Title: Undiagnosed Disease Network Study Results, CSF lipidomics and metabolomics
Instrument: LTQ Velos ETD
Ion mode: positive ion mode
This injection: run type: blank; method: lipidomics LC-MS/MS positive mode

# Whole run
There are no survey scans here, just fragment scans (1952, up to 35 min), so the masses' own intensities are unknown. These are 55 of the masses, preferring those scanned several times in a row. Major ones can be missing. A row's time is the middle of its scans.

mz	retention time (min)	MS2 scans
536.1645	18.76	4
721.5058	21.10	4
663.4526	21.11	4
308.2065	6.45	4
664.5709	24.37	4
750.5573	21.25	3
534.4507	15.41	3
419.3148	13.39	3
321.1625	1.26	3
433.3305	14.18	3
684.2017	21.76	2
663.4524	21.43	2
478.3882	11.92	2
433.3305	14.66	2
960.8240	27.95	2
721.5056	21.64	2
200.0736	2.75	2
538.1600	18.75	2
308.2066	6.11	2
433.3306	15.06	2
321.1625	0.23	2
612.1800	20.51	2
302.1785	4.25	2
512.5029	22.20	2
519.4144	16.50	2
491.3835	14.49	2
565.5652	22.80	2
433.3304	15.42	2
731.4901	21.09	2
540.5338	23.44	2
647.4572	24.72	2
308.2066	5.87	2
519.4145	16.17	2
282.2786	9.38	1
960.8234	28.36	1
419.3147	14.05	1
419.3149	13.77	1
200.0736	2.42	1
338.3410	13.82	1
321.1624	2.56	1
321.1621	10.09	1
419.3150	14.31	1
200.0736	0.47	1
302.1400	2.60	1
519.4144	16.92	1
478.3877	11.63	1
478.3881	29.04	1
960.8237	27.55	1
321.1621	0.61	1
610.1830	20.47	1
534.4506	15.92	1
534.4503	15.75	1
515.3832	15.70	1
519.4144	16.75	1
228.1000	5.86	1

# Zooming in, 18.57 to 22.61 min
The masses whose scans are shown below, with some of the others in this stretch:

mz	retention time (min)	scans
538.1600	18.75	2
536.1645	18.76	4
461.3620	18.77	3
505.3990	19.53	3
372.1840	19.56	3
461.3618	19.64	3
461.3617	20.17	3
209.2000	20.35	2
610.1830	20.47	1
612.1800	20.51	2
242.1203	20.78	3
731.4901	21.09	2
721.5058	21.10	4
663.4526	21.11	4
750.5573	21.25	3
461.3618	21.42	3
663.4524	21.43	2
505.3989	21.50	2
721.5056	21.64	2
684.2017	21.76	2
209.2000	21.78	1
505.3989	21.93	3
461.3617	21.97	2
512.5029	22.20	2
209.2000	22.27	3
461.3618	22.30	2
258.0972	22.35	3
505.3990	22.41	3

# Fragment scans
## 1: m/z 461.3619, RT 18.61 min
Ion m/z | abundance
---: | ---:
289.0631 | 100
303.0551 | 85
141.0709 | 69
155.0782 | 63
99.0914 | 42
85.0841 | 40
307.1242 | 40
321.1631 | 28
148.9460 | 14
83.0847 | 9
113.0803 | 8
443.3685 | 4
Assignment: Composition C29H49O4+; not identified further. A better scan would help confirm this. Some main peaks are unassigned, so the spectrum may be mixed.

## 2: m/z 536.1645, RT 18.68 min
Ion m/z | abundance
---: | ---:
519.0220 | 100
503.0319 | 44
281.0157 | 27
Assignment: Reads as siloxane background ion. A better scan would help confirm this.

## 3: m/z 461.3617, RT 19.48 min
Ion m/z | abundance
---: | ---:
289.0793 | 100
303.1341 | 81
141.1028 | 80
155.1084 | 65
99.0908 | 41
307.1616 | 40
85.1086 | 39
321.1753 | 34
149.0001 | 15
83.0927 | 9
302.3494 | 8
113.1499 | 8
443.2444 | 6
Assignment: Ion formula probably C29H49O4+. A better scan would help confirm this. Some main peaks are unassigned, so the spectrum may be mixed.

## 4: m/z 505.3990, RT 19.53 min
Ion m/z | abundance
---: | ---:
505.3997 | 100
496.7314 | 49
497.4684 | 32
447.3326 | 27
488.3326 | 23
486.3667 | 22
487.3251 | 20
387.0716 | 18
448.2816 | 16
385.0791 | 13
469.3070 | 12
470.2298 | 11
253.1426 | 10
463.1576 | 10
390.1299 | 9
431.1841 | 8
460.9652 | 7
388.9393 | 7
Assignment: Ion formula probably C30H53N2O4+. A better scan would help confirm this. Some main peaks are unassigned, so the spectrum may be mixed.

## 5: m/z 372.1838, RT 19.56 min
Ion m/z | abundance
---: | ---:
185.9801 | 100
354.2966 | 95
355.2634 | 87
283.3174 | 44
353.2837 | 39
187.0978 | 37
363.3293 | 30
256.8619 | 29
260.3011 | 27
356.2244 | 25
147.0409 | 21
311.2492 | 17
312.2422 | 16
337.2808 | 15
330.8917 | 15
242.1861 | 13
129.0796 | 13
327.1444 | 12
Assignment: Formula: undetermined. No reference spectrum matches.

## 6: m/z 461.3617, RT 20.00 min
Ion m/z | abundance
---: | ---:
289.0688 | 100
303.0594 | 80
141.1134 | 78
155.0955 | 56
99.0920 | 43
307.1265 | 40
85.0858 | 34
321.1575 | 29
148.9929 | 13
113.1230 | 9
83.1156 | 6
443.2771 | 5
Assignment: Composition C29H49O4+; not identified further. A better scan would help confirm this. Some main peaks are unassigned, so the spectrum may be mixed.

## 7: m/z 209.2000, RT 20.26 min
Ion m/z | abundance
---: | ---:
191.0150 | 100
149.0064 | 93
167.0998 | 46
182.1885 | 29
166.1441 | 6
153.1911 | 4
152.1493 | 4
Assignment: Composition C13H25N2+; not identified further. A better scan would help confirm this. Some main peaks are unassigned, so the spectrum may be mixed.

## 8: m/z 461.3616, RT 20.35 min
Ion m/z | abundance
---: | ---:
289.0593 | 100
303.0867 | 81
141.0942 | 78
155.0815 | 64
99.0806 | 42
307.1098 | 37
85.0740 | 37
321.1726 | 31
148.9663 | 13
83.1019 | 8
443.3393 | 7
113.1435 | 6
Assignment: Composition C29H49O4+; not identified further. A better scan would help confirm this. Some main peaks are unassigned, so the spectrum may be mixed.

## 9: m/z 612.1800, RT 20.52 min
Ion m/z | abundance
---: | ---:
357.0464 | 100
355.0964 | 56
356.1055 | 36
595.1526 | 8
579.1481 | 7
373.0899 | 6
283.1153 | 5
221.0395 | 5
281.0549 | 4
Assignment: Reads as siloxane background ion. A better scan would help confirm this.

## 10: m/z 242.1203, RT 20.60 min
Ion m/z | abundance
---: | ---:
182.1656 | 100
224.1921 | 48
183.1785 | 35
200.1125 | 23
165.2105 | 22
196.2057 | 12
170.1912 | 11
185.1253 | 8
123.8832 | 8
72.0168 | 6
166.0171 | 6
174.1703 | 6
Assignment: Formula: undetermined. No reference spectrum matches.

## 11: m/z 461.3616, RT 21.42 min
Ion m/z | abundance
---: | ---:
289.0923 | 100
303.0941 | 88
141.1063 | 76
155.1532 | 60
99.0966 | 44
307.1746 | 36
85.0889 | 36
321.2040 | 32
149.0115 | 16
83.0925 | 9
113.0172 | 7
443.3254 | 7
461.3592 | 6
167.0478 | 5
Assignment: Composition C29H49O4+; not identified further. A better scan would help confirm this. Some main peaks are unassigned, so the spectrum may be mixed.

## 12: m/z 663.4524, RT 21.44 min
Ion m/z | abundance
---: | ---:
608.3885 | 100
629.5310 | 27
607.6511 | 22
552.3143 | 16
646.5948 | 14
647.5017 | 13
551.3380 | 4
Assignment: Composition C42H64O4P+; not identified further. A better scan would help confirm this. Some main peaks are unassigned, so the spectrum may be mixed.

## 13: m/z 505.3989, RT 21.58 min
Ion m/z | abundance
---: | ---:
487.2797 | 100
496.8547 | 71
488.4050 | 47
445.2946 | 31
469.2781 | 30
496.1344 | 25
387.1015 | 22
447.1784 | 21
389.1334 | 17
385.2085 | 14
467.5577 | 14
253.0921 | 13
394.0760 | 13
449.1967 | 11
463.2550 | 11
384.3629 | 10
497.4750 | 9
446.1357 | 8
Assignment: Ion formula probably C30H53N2O4+. A better scan would help confirm this. Some main peaks are unassigned, so the spectrum may be mixed.

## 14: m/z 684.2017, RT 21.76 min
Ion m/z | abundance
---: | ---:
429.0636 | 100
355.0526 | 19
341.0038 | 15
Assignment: Reads as siloxane background ion. A better scan would help confirm this.

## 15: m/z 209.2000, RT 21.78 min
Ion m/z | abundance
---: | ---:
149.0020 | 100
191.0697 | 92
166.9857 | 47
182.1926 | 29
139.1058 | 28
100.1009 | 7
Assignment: Composition C13H25N2+; not identified further. A better scan would help confirm this. Some main peaks are unassigned, so the spectrum may be mixed.

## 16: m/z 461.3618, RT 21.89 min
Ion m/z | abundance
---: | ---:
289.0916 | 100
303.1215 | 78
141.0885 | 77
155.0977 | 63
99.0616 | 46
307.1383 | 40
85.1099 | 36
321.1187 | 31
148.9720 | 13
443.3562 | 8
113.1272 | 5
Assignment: Ion formula probably C29H49O4+. A better scan would help confirm this. Some main peaks are unassigned, so the spectrum may be mixed.

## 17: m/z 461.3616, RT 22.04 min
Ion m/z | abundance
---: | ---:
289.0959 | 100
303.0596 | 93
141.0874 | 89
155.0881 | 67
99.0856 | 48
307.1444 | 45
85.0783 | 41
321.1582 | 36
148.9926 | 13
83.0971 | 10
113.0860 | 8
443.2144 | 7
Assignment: Ion formula probably C29H49O4+. A better scan would help confirm this. Some main peaks are unassigned, so the spectrum may be mixed.

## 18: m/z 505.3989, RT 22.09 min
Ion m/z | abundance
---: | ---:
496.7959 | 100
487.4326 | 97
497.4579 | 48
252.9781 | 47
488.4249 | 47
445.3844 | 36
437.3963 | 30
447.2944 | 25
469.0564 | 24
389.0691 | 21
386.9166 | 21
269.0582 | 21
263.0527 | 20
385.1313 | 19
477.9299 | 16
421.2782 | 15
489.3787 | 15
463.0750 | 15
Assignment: Ion formula probably C30H53N2O4+. A better scan would help confirm this. Some main peaks are unassigned, so the spectrum may be mixed.

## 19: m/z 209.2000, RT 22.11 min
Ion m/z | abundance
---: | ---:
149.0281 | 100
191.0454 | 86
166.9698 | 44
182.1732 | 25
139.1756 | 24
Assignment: Ion formula probably C13H25N2+. A better scan would help confirm this. Some main peaks are unassigned, so the spectrum may be mixed.

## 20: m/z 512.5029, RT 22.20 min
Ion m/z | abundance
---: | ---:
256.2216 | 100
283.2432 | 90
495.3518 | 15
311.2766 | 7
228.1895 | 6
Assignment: Composition C32H66NO3+; not identified further. A better scan would help confirm this.

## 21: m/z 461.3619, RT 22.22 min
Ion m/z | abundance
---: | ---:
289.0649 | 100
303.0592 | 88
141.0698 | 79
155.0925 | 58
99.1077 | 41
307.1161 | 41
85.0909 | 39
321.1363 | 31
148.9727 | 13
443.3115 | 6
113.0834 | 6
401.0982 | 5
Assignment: Composition C29H49O4+; not identified further. A better scan would help confirm this. Some main peaks are unassigned, so the spectrum may be mixed.

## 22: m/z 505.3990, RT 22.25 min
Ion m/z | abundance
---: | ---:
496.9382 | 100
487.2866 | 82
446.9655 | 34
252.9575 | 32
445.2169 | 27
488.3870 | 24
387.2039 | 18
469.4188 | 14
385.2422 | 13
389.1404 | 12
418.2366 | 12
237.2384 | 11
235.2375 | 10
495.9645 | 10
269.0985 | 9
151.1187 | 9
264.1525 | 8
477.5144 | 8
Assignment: Ion formula probably C30H53N2O4+. A better scan would help confirm this. Some main peaks are unassigned, so the spectrum may be mixed.

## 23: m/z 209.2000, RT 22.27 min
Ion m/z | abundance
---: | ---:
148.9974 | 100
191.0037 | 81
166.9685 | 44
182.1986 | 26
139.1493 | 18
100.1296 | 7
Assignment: Composition C13H25N2+; not identified further. A better scan would help confirm this. Some main peaks are unassigned, so the spectrum may be mixed.

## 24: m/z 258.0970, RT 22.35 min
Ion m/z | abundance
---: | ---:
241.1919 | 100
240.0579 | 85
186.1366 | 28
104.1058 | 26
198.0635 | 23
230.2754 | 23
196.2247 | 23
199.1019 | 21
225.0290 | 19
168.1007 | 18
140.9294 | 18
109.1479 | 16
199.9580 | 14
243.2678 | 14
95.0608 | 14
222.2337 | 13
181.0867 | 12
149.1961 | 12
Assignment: Small ions: 104.1058 C5H14NO+, 95.0608 C5H7N2+. Possible markers: 104.1058 (choline). Formula: undetermined. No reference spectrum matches.

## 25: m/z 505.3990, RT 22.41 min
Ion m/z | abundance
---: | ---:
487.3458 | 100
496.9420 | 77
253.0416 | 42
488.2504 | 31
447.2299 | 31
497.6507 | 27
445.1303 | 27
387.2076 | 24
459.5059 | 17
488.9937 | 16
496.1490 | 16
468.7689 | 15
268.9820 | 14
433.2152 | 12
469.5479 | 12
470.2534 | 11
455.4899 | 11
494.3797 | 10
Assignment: Ion formula probably C30H53N2O4+. A better scan would help confirm this. Some main peaks are unassigned, so the spectrum may be mixed.

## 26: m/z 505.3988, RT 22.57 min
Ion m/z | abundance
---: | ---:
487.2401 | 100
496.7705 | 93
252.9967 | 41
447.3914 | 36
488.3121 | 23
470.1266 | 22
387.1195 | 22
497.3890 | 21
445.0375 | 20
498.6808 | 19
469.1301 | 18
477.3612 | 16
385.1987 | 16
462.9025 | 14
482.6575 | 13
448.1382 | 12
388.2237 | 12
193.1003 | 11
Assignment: Ion formula probably C30H53N2O4+. A better scan would help confirm this.

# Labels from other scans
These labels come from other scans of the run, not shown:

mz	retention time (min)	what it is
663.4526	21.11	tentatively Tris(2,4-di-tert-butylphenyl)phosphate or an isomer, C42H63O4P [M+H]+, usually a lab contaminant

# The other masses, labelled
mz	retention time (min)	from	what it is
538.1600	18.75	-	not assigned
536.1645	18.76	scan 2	probably a siloxane background ion
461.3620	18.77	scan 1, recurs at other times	probably C29H49O4+ (the spectrum may be mixed) (perhaps background, or a peak's tail)
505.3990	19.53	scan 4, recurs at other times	tentatively C30H53N2O4+ (the spectrum may be mixed) (perhaps background, or a peak's tail)
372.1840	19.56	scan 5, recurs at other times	not assigned (perhaps background, or a peak's tail)
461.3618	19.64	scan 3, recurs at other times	tentatively C29H49O4+ (the spectrum may be mixed) (perhaps background, or a peak's tail)
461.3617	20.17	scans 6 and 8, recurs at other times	probably C29H49O4+ (the spectrum may be mixed) (perhaps background, or a peak's tail)
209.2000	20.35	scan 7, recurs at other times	probably C13H25N2+ (the spectrum may be mixed) (perhaps background, or a peak's tail)
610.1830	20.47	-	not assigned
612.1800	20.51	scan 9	probably a siloxane background ion
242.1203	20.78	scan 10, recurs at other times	not assigned (perhaps background, or a peak's tail)
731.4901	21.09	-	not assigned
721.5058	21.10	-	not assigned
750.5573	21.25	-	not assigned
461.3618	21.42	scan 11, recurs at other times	probably C29H49O4+ (the spectrum may be mixed) (perhaps background, or a peak's tail)
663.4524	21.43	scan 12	probably C42H64O4P+ (the spectrum may be mixed)
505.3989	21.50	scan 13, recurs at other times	tentatively C30H53N2O4+ (the spectrum may be mixed) (perhaps background, or a peak's tail)
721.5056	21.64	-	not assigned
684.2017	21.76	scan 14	probably a siloxane background ion
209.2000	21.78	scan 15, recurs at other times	probably C13H25N2+ (the spectrum may be mixed) (perhaps background, or a peak's tail)
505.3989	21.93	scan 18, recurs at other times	tentatively C30H53N2O4+ (the spectrum may be mixed) (perhaps background, or a peak's tail)
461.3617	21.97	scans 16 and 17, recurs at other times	tentatively C29H49O4+ (the spectrum may be mixed) (perhaps background, or a peak's tail)
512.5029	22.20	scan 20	probably C32H66NO3+
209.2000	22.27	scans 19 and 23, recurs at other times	tentatively C13H25N2+ (the spectrum may be mixed) (perhaps background, or a peak's tail)
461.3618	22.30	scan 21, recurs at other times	probably C29H49O4+ (the spectrum may be mixed) (perhaps background, or a peak's tail)
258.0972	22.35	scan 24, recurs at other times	not assigned (perhaps background, or a peak's tail)
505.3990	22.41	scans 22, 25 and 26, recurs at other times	tentatively C30H53N2O4+ (the spectrum may be mixed) (perhaps background, or a peak's tail)